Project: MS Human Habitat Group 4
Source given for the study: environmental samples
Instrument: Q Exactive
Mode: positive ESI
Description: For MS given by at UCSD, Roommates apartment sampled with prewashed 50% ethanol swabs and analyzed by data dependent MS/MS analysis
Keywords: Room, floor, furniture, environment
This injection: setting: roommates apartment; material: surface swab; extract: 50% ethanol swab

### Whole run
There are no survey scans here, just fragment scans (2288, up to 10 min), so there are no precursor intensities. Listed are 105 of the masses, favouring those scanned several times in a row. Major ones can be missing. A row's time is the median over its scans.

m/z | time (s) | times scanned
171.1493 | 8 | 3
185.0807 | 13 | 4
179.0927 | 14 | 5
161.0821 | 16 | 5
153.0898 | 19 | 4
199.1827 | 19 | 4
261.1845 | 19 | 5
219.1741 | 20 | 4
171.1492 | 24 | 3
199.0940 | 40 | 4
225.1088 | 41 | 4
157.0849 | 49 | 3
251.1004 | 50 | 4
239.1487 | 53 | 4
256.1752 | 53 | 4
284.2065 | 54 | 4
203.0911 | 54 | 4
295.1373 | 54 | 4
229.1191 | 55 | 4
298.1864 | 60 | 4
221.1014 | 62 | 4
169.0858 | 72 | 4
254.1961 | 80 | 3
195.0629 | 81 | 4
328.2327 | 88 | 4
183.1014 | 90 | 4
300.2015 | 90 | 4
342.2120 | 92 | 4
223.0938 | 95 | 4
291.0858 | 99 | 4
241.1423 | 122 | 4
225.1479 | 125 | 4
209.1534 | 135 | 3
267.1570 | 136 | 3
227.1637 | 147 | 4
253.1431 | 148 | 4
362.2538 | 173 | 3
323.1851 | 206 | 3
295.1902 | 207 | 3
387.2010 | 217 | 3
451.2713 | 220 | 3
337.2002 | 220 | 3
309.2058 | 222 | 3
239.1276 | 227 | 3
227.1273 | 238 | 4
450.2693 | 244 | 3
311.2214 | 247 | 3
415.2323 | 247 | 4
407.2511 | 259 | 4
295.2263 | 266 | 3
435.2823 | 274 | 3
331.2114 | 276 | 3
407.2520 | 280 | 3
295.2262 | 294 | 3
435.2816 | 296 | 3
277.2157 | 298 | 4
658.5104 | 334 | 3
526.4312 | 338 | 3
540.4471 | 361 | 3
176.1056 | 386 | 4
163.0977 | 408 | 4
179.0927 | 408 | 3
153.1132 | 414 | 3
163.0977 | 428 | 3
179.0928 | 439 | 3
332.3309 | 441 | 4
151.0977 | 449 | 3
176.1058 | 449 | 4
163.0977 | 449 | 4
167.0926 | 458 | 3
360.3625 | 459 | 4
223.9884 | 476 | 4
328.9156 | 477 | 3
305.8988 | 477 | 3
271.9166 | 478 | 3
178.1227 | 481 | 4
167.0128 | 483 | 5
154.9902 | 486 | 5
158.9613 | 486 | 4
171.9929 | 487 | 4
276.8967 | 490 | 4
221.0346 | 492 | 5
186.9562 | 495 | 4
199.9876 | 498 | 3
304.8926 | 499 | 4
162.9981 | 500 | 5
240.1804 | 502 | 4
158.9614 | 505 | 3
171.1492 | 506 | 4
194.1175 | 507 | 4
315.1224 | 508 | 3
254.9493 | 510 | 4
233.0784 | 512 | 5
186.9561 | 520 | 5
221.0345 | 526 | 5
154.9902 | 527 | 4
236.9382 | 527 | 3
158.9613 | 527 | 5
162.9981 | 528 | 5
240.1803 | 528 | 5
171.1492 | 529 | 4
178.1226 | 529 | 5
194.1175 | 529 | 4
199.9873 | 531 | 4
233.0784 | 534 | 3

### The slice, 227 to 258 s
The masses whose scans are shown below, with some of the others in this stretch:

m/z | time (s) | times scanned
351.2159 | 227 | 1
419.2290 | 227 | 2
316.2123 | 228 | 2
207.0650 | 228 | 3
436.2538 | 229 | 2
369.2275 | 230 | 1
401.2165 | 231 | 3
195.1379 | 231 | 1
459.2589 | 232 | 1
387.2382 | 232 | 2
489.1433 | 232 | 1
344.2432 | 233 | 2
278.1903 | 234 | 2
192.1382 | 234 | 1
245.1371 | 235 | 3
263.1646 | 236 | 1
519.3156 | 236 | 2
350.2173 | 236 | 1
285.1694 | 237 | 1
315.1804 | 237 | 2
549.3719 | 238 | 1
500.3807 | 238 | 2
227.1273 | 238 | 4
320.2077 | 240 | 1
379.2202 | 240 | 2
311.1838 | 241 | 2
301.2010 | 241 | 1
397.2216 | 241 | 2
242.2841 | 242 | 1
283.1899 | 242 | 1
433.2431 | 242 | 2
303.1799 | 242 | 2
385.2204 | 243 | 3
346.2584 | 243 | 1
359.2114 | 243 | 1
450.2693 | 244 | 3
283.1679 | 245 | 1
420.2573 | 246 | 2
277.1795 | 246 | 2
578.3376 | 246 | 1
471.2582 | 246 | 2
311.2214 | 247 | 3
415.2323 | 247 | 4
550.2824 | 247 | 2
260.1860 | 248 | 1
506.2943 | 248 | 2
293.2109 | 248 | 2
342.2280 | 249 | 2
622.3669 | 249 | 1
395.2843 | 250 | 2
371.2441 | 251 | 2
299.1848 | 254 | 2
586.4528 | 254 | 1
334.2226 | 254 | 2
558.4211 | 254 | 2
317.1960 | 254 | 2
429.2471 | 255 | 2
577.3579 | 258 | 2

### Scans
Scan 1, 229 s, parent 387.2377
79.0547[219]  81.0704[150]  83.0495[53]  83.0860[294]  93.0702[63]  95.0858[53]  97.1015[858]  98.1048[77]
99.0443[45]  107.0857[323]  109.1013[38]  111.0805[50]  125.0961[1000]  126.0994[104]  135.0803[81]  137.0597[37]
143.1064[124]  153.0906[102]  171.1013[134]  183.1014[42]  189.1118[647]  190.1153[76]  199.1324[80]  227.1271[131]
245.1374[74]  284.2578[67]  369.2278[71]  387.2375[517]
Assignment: The ion is C20H35O7+. (p = 0.97).
Fragment ions:
- 387.2375 C20H35O7+ (precursor)
- 369.2278 C20H33O6+ (H2O lost)
- 227.1271 C12H19O4+
- 199.1324 C11H19O3+
- 189.1118 C9H17O4+
- 183.1014 C10H15O3+
- 171.1013 C9H15O3+
- 153.0906 C9H13O2+
- 143.1064 C8H15O2+
- 135.0803 C9H11O+
- 111.0805 C7H11O+
- 107.0857 C8H11+
- 99.0443 C5H7O2+
- 97.1015 C7H13+
- 95.0858 C7H11+
- 93.0702 C7H9+
- 83.0860 C6H11+
- 83.0495 C5H7O+
- 81.0704 C6H9+
- 79.0547 C6H7+

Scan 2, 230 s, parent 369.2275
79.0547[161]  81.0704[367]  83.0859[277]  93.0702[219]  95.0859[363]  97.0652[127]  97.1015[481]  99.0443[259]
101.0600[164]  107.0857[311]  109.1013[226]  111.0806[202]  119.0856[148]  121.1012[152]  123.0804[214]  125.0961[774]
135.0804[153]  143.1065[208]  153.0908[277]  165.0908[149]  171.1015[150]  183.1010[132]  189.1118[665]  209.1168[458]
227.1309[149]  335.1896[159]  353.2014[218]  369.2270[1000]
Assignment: The ion is C20H33O6+. (p = 1.00).
Fragment ions:
- 369.2270 C20H33O6+ (precursor)
- 209.1168 C12H17O3+
- 189.1118 C9H17O4+
- 183.1010 C10H15O3+
- 171.1015 C9H15O3+
- 165.0908 C10H13O2+
- 153.0908 C9H13O2+
- 143.1065 C8H15O2+
- 135.0804 C9H11O+
- 121.1012 C9H13+
- 119.0856 C9H11+
- 111.0806 C7H11O+
- 109.1013 C8H13+
- 107.0857 C8H11+
- 101.0600 C5H9O2+
- 99.0443 C5H7O2+
- 97.1015 C7H13+
- 97.0652 C6H9O+
- 95.0859 C7H11+
- 93.0702 C7H9+
- 83.0859 C6H11+
- 81.0704 C6H9+
- 79.0547 C6H7+

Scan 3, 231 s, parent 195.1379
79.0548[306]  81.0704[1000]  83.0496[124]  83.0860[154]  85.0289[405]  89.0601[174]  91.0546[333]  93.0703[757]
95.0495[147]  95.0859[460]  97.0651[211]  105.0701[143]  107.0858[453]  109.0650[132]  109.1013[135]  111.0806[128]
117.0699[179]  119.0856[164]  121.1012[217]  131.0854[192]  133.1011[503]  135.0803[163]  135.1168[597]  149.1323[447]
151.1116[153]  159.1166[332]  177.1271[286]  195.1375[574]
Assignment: The ion is C12H19O2+. (p = 1.00).
Fragment ions:
- 195.1375 C12H19O2+ (precursor)
- 177.1271 C12H17O+ (H2O lost)
- 159.1166 C12H15+ (2 H2O lost)
- 151.1116 C10H15O+ (C2H4O lost)
- 149.1323 C11H17+ (CH2O2 lost)
- 135.1168 C10H15+ (C2H4O2 lost)
- 135.0803 C9H11O+ (C3H8O lost)
- 131.0854 C10H11+
- 121.1012 C9H13+ (C3H6O2 lost)
- 119.0856 C9H11+ (C3H8O2 lost)
- 117.0699 C9H9+
- 111.0806 C7H11O+ (C5H8O lost)
- 109.1013 C8H13+ (C4H6O2 lost)
- 109.0650 C7H9O+ (C5H10O lost)
- 107.0858 C8H11+ (C4H8O2 lost)
- 105.0701 C8H9+ (C4H10O2 lost)
- 97.0651 C6H9O+ (C6H10O lost)
- 95.0859 C7H11+
- 95.0495 C6H7O+
- 93.0703 C7H9+
- 91.0546 C7H7+
- 85.0289 C4H5O2+
- 83.0860 C6H11+
- 83.0496 C5H7O+
- 81.0704 C6H9+
- 79.0548 C6H7+

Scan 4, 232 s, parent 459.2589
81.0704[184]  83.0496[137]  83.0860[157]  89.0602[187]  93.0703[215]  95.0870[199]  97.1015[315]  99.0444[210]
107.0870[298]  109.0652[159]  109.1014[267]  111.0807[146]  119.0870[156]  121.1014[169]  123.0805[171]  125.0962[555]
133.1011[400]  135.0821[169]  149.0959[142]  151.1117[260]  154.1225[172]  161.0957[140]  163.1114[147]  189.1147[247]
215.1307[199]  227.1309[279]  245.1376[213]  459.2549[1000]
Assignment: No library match. No formula scored well. Low-mass fragments fit 151.1117 C10H15O+, 121.1014 C9H13+, 111.0807 C7H11O+, 109.1014 C8H13+, 109.0652 C7H9O+, 99.0444 C5H7O2+, 97.1015 C7H13+, 93.0703 C7H9+, 89.0602 C4H9O2+, 83.0860 C6H11+, 83.0496 C5H7O+, 81.0704 C6H9+. Often a marker: 89.0602 (polyethylene glycol unit); isomers are possible.

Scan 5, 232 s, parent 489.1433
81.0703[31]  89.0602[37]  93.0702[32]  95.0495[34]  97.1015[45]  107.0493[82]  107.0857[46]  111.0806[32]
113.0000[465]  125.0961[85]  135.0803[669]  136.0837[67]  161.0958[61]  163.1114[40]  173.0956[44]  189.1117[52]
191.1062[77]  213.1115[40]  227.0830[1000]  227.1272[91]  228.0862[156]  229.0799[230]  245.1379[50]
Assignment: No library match. No formula scored well. Low-mass fragments fit 107.0493 C7H7O+.

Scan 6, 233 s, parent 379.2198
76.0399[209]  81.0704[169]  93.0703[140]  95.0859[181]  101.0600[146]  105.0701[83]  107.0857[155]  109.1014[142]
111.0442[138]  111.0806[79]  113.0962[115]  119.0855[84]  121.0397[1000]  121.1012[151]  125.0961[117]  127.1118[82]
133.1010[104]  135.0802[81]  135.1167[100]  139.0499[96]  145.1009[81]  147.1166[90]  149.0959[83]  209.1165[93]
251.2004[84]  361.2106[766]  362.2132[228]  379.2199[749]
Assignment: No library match. Ranked ion formulas (unconfirmed): C16H27N8O3+, score 0.48. Neutral losses: H2O to 361.2106. Low-mass fragments fit 147.1166 C11H15+, 145.1009 C11H13+, 139.0499 C6H7N2O2+, 135.1167 C10H15+, 127.1118 C8H15O+, 121.1012 C9H13+, 119.0855 C9H11+, 113.0962 C7H13O+, 111.0806 C7H11O+, 111.0442 C6H7O2+, 109.1014 C8H13+, 107.0857 C8H11+, 105.0701 C8H9+, 101.0600 C5H9O2+, 95.0859 C7H11+, 93.0703 C7H9+, 81.0704 C6H9+, 76.0399 C2H6NO2+.

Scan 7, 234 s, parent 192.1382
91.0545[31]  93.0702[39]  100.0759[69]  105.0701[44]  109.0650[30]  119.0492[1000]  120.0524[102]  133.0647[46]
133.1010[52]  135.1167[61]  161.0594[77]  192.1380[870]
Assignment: The ion is C12H18NO+. (p = 1.00).
Fragment ions:
- 192.1380 C12H18NO+ (precursor)
- 135.1167 C10H15+ (C2H3NO lost)
- 133.0647 C9H9O+ (C3H9N lost)
- 119.0492 C8H7O+ (C4H11N lost)
- 105.0701 C8H9+ (C4H9NO lost)
- 100.0759 C5H10NO+ (C7H8 lost)

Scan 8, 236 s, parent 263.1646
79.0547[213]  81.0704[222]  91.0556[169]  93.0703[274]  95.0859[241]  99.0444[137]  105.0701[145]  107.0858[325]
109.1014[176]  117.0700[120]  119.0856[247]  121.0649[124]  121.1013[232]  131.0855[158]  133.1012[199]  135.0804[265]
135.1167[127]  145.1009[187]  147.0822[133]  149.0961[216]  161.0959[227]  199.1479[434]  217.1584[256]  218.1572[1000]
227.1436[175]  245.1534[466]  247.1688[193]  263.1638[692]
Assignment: The ion is C16H23O3+. (p = 1.00).
Fragment ions:
- 263.1638 C16H23O3+ (precursor)
- 245.1534 C16H21O2+ (H2O lost)
- 227.1436 C16H19O+ (2 H2O lost)
- 217.1584 C15H21O+ (CH2O2 lost)
- 199.1479 C15H19+ (CH2O2 + H2O lost)
- 161.0959 C11H13O+
- 149.0961 C10H13O+
- 145.1009 C11H13+
- 135.1167 C10H15+
- 135.0804 C9H11O+
- 131.0855 C10H11+
- 121.1013 C9H13+
- 121.0649 C8H9O+
- 119.0856 C9H11+
- 117.0700 C9H9+
- 109.1014 C8H13+
- 107.0858 C8H11+
- 105.0701 C8H9+
- 99.0444 C5H7O2+
- 95.0859 C7H11+
- 93.0703 C7H9+
- 81.0704 C6H9+
- 79.0547 C6H7+
Ranked candidates for C16H24O4 [M+H-H2O]+:
- 0.28 CC1CCCC=CC2CC(O)CC2C(O)C=CC(=O)O1
- 0.72 other

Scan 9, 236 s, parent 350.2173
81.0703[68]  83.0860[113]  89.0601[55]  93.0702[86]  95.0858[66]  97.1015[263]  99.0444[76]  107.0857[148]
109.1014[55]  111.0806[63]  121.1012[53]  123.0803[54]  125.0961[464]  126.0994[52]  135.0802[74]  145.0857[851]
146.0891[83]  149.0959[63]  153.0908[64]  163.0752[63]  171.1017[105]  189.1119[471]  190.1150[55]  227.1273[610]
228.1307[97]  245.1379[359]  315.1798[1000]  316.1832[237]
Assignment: Ion formula probably C16H32NO7+.
Fragment ions:
- 315.1798 C16H27O6+ (H2O + NH3 lost)
- 245.1379 C12H21O5+
- 189.1119 C9H17O4+
- 171.1017 C9H15O3+
- 163.0752 C10H11O2+
- 153.0908 C9H13O2+
- 149.0959 C10H13O+
- 145.0857 C7H13O3+
- 135.0802 C9H11O+
- 121.1012 C9H13+
- 111.0806 C7H11O+
- 109.1014 C8H13+
- 107.0857 C8H11+
- 99.0444 C5H7O2+
- 97.1015 C7H13+
- 95.0858 C7H11+
- 93.0702 C7H9+
- 89.0601 C4H9O2+
- 83.0860 C6H11+
- 81.0703 C6H9+

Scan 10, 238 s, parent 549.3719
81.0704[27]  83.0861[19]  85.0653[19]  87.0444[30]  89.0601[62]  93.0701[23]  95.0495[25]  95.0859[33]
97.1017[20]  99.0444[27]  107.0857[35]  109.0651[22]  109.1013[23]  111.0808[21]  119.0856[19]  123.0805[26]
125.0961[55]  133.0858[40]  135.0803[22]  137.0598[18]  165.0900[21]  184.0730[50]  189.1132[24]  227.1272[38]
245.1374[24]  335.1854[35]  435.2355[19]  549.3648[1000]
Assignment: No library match. No formula scored well. Low-mass fragments fit 119.0856 C9H11+, 111.0808 C7H11O+, 109.1013 C8H13+, 109.0651 C7H9O+, 107.0857 C8H11+, 99.0444 C5H7O2+, 97.1017 C7H13+, 95.0859 C7H11+, 95.0495 C6H7O+, 93.0701 C7H9+, 89.0601 C4H9O2+, 87.0444 C4H7O2+, 85.0653 C5H9O+, 83.0861 C6H11+, 81.0704 C6H9+. Often a marker: 89.0601 (polyethylene glycol unit); isomers are possible.

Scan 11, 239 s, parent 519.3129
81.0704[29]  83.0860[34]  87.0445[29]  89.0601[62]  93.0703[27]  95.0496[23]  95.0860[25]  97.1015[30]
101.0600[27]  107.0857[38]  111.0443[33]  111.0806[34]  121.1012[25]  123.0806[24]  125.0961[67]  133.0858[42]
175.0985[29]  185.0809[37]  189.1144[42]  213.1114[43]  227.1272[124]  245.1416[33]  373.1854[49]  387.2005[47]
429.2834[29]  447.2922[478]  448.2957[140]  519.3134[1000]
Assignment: Ion C24H48NaO10+, likely [M+Na]+ of C24H48O10; structure open. This ion alone may not settle the call. (p = 0.75).
Fragment ions:
- 519.3134 C24H48NaO10+ (precursor)
- 447.2922 C21H44NaO8+ (C3H4O2 lost)
- 429.2834 C21H42NaO7+ (C3H6O3 lost)
- 387.2005 C17H32NaO8+
- 373.1854 C16H30NaO8+
- 227.1272 C12H19O4+
- 185.0809 C9H13O4+
- 121.1012 C9H13+
- 111.0806 C7H11O+
- 111.0443 C6H7O2+
- 107.0857 C8H11+
- 101.0600 C5H9O2+
- 97.1015 C7H13+
- 95.0860 C7H11+
- 95.0496 C6H7O+
- 93.0703 C7H9+
- 89.0601 C4H9O2+
- 87.0445 C4H7O2+
- 83.0860 C6H11+
- 81.0704 C6H9+

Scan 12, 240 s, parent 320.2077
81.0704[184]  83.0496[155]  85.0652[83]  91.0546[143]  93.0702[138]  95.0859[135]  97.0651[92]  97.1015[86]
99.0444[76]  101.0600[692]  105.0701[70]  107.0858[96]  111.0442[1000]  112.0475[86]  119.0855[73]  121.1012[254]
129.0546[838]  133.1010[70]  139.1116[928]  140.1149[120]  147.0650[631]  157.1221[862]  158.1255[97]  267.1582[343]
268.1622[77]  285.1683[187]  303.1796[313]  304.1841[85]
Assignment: Ion C15H30NO6+, likely [M+NH4]+ of C15H26O6; structure open. (p = 0.98).
Fragment ions:
- 303.1796 C15H27O6+ (NH3 lost)
- 157.1221 C9H17O2+
- 147.0650 C6H11O4+
- 139.1116 C9H15O+
- 129.0546 C6H9O3+
- 121.1012 C9H13+
- 119.0855 C9H11+
- 111.0442 C6H7O2+
- 107.0858 C8H11+
- 105.0701 C8H9+
- 101.0600 C5H9O2+
- 99.0444 C5H7O2+
- 97.1015 C7H13+
- 97.0651 C6H9O+
- 95.0859 C7H11+
- 93.0702 C7H9+
- 91.0546 C7H7+
- 85.0652 C5H9O+
- 83.0496 C5H7O+
- 81.0704 C6H9+
Ranked candidates for C15H26O6 [M+NH4]+:
- 0.08 2-hydroxy-2-(8-hydroxyoctan-2-yl)-1,3-dioxonane-4,9-dione, CC(CCCCCCO)C1(O)OC(=O)CCCCC(=O)O1
- 0.07 O=C(O)CCCCCCCCOC(=O)CCCCC(=O)O (in silico)
- 0.04 CC1(O)OC(=O)CCCCC(=O)OC1CCCCCCO
- 0.81 other

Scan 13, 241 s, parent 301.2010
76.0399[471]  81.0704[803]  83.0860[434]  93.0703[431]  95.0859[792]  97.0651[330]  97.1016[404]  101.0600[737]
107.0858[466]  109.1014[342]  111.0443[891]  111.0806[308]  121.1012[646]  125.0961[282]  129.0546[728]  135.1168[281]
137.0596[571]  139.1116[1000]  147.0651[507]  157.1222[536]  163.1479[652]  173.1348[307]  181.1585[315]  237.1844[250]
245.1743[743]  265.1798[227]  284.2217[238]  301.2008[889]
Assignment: Ion C16H29O5+, likely [M+H]+ of C16H28O5; structure open. (p = 0.74).
Fragment ions:
- 301.2008 C16H29O5+ (precursor)
- 265.1798 C16H25O3+ (2 H2O lost)
- 245.1743 C13H25O4+ (C3H4O lost)
- 237.1844 C15H25O2+ (CH2O2 + H2O lost)
- 181.1585 C12H21O+
- 163.1479 C12H19+
- 157.1222 C9H17O2+
- 147.0651 C6H11O4+
- 139.1116 C9H15O+
- 137.0596 C8H9O2+
- 135.1168 C10H15+
- 129.0546 C6H9O3+
- 121.1012 C9H13+
- 111.0806 C7H11O+
- 111.0443 C6H7O2+
- 109.1014 C8H13+
- 107.0858 C8H11+
- 101.0600 C5H9O2+
- 97.1016 C7H13+
- 97.0651 C6H9O+
- 95.0859 C7H11+
- 93.0703 C7H9+
- 83.0860 C6H11+
- 81.0704 C6H9+
Ranked candidates for C16H28O5 [M+H]+:
- 0.13 13-(oxiran-2-ylmethoxy)-13-oxotridecanoic acid, O=C(O)CCCCCCCCCCCC(=O)OCC1CO1
- 0.06 3-hydroxy-1,5-dioxacyclooctadecane-6,18-dione, O=C1CCCCCCCCCCCC(=O)OCC(O)CO1
- 0.81 other

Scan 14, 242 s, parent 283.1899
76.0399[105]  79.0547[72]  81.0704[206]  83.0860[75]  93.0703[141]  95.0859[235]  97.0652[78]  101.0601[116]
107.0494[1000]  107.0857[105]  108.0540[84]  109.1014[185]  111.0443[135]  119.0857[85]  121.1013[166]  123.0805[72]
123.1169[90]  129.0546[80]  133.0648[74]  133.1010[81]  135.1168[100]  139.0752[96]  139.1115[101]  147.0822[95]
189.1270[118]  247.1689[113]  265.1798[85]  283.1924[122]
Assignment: Appears at about the same time as scan 13, and together they fit one molecule, C16H28O5, as [M+H]+ there and [M+H-H2O]+ here. So this ion is probably C16H27O4+.
Fragment ions:
- 283.1924 C16H27O4+ (precursor)
- 265.1798 C16H25O3+ (H2O lost)
- 247.1689 C16H23O2+ (2 H2O lost)
- 189.1270 C13H17O+
- 139.1115 C9H15O+
- 139.0752 C8H11O2+
- 135.1168 C10H15+
- 133.0648 C9H9O+
- 129.0546 C6H9O3+
- 123.1169 C9H15+
- 121.1013 C9H13+
- 119.0857 C9H11+
- 111.0443 C6H7O2+
- 109.1014 C8H13+
- 107.0857 C8H11+
- 107.0494 C7H7O+
- 101.0601 C5H9O2+
- 97.0652 C6H9O+
- 95.0859 C7H11+
- 93.0703 C7H9+
- 83.0860 C6H11+
- 81.0704 C6H9+
- 79.0547 C6H7+

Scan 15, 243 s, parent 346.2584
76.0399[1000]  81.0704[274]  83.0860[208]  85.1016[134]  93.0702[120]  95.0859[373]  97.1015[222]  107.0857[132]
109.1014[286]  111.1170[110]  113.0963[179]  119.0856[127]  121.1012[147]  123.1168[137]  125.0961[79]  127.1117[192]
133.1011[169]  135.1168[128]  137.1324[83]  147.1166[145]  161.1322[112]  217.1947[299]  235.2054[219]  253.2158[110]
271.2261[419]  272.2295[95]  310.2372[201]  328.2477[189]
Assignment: Ion C18H36NO5+, likely [M+H]+ of C18H35NO5; structure open. (p = 0.99). Class: Carboxylic acids and derivatives.
Fragment ions:
- 328.2477 C18H34NO4+ (H2O lost)
- 310.2372 C18H32NO3+ (2 H2O lost)
- 271.2261 C16H31O3+ (C2H5NO2 lost)
- 253.2158 C16H29O2+ (C2H7NO3 lost)
- 235.2054 C16H27O+
- 217.1947 C16H25+
- 161.1322 C12H17+
- 147.1166 C11H15+
- 137.1324 C10H17+
- 135.1168 C10H15+
- 127.1117 C8H15O+
- 123.1168 C9H15+
- 121.1012 C9H13+
- 119.0856 C9H11+
- 113.0963 C7H13O+
- 111.1170 C8H15+
- 109.1014 C8H13+
- 107.0857 C8H11+
- 97.1015 C7H13+
- 95.0859 C7H11+
- 93.0702 C7H9+
- 85.1016 C6H13+
- 83.0860 C6H11+
- 81.0704 C6H9+
- 76.0399 C2H6NO2+

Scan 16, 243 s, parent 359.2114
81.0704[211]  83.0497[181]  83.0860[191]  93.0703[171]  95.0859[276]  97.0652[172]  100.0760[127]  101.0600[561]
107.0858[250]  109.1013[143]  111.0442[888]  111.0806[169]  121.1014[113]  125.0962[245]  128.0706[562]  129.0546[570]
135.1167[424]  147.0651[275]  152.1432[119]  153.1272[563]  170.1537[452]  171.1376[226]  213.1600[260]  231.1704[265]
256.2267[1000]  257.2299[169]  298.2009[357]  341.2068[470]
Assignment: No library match. Ranked ion formulas (unconfirmed): C16H31N4O3S+, score 0.13. Low-mass fragments fit 152.1432 C10H18N+, 135.1167 C10H15+, 129.0546 C6H9O3+, 128.0706 C6H10NO2+, 121.1014 C9H13+, 111.0806 C7H11O+, 111.0442 C6H7O2+, 109.1013 C8H13+, 107.0858 C8H11+, 101.0600 C5H9O2+, 100.0760 C5H10NO+, 97.0652 C6H9O+, 95.0859 C7H11+, 93.0703 C7H9+, 83.0860 C6H11+, 83.0497 C5H7O+, 81.0704 C6H9+.

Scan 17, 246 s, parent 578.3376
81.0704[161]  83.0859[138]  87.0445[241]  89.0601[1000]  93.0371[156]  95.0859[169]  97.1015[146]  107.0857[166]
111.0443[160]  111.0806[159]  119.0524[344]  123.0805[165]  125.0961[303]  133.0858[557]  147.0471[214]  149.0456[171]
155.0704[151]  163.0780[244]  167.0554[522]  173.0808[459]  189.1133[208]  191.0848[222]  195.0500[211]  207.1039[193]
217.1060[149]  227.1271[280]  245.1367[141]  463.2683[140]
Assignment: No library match. No formula scored well. Low-mass fragments fit 155.0704 C8H11O3+, 111.0806 C7H11O+, 111.0443 C6H7O2+, 107.0857 C8H11+, 97.1015 C7H13+, 95.0859 C7H11+, 89.0601 C4H9O2+, 87.0445 C4H7O2+, 83.0859 C6H11+, 81.0704 C6H9+. Often a marker: 89.0601 (polyethylene glycol unit); isomers are possible.

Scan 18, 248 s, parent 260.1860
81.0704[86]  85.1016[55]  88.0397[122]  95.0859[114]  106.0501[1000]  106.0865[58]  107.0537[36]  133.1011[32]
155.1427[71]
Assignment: Ion formula probably C13H26NO4+. This spectrum alone may not be enough to confirm it. (p = 0.53).
Fragment ions:
- 155.1427 C10H19O+
- 95.0859 C7H11+
- 85.1016 C6H13+
- 81.0704 C6H9+

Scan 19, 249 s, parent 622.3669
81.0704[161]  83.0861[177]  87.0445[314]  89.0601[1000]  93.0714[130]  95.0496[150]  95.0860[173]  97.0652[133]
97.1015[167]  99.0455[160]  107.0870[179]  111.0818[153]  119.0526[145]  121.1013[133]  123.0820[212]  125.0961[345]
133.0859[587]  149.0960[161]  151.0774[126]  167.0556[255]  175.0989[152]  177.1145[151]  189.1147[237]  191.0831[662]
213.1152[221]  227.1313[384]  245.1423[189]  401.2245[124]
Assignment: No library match. No formula scored well. Low-mass fragments fit 121.1013 C9H13+, 97.1015 C7H13+, 97.0652 C6H9O+, 95.0860 C7H11+, 95.0496 C6H7O+, 89.0601 C4H9O2+, 87.0445 C4H7O2+, 83.0861 C6H11+, 81.0704 C6H9+. Often a marker: 89.0601 (polyethylene glycol unit); isomers are possible.

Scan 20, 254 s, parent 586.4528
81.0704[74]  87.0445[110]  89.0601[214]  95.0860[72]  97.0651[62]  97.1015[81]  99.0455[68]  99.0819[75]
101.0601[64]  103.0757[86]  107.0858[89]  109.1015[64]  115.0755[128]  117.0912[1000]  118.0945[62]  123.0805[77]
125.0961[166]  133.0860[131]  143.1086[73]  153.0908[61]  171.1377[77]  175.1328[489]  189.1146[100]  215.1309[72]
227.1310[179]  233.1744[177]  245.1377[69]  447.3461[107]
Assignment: Ion C29H64NO10+, likely [M+NH4]+ of C29H60O10; structure open. This scan alone may not settle the call. (p = 0.84).
Fragment ions:
- 245.1377 C12H21O5+
- 233.1744 C12H25O4+
- 227.1310 C15H17NO+•
- 189.1146 C12H15NO+•
- 175.1328 C9H19O3+
- 171.1377 C10H19O2+
- 153.0908 C9H13O2+
- 117.0912 C6H13O2+
- 115.0755 C6H11O2+
- 109.1015 C8H13+
- 107.0858 C8H11+
- 103.0757 C5H11O2+
- 101.0601 C5H9O2+
- 97.1015 C7H13+
- 97.0651 C6H9O+
- 95.0860 C7H11+
- 89.0601 C4H9O2+
- 87.0445 C4H7O2+
- 81.0704 C6H9+

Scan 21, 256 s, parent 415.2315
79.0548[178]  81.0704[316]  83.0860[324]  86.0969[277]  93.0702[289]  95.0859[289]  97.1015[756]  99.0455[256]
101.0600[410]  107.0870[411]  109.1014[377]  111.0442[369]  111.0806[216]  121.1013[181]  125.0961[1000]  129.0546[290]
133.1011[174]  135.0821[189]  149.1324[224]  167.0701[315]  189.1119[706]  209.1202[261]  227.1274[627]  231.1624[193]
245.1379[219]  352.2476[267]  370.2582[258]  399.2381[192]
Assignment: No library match. No formula scored well. Low-mass fragments fit 149.1324 C11H17+, 129.0546 C6H9O3+, 121.1013 C9H13+, 111.0806 C7H11O+, 111.0442 C6H7O2+, 109.1014 C8H13+, 101.0600 C5H9O2+, 97.1015 C7H13+, 95.0859 C7H11+, 93.0702 C7H9+, 86.0969 C5H12N+, 83.0860 C6H11+, 81.0704 C6H9+, 79.0548 C6H7+. Often a marker: 86.0969 (leucine or isoleucine immonium); isomers are possible.

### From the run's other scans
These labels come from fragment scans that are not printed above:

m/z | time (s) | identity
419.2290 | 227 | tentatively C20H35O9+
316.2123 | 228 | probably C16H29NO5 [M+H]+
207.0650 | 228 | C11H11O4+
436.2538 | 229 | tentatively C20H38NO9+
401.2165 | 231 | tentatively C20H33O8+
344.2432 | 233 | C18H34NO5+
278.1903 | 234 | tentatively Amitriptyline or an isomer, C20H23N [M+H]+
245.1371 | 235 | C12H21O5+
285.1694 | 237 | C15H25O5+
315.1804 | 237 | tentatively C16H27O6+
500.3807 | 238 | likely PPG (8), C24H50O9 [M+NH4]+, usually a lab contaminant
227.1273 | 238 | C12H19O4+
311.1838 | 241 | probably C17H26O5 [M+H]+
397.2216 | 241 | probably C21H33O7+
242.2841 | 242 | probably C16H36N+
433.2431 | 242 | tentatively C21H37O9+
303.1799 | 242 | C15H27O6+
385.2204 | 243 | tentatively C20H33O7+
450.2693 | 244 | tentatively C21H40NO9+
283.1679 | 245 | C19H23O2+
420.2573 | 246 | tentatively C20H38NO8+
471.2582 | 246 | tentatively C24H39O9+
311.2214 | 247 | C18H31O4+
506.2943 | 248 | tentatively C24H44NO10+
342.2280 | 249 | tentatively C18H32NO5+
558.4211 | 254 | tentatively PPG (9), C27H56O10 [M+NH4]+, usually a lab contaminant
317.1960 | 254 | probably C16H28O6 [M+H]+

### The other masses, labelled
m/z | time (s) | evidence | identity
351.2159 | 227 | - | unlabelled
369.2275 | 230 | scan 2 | C20H33O6+
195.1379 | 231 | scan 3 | C12H19O2+
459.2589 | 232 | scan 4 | unlabelled
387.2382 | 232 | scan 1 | C20H35O7+
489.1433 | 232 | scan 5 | unlabelled
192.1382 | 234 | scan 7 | C12H18NO+
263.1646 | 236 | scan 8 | C16H23O3+
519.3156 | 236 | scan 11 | probably C24H48O10 [M+Na]+
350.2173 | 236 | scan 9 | tentatively C16H32NO7+
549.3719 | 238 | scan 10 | unlabelled
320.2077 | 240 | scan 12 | probably C15H26O6 [M+NH4]+
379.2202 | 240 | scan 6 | unlabelled
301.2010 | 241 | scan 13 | probably C16H28O5 [M+H]+
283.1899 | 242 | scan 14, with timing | probably [M+H-H2O]+ of the molecule that gives 301.2010 (C16H28O5)
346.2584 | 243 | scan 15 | probably C18H35NO5 [M+H]+
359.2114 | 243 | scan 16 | unlabelled
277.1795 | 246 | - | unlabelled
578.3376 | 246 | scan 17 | unlabelled
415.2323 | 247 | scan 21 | unlabelled
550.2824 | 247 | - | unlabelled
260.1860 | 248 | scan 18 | tentatively C13H26NO4+
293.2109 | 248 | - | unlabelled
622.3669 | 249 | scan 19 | unlabelled
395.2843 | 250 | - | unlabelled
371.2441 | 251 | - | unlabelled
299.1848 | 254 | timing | probably [M+H-H2O]+ of the molecule that gives 317.1960 (C16H28O6)
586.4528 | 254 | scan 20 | probably C29H60O10 [M+NH4]+
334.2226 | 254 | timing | probably [M+NH4]+ of the molecule that gives 317.1960 (C16H28O6)
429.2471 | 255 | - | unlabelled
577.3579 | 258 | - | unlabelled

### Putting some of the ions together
- At 241 s, 2 masses probably come from one molecule, C16H28O5: 301.2010 [M+H]+ and 283.1899 [M+H-H2O]+.
- At 254 s, 3 masses probably come from one molecule, C16H28O6: 317.1960 [M+H]+, 334.2226 [M+NH4]+ and 299.1848 [M+H-H2O]+.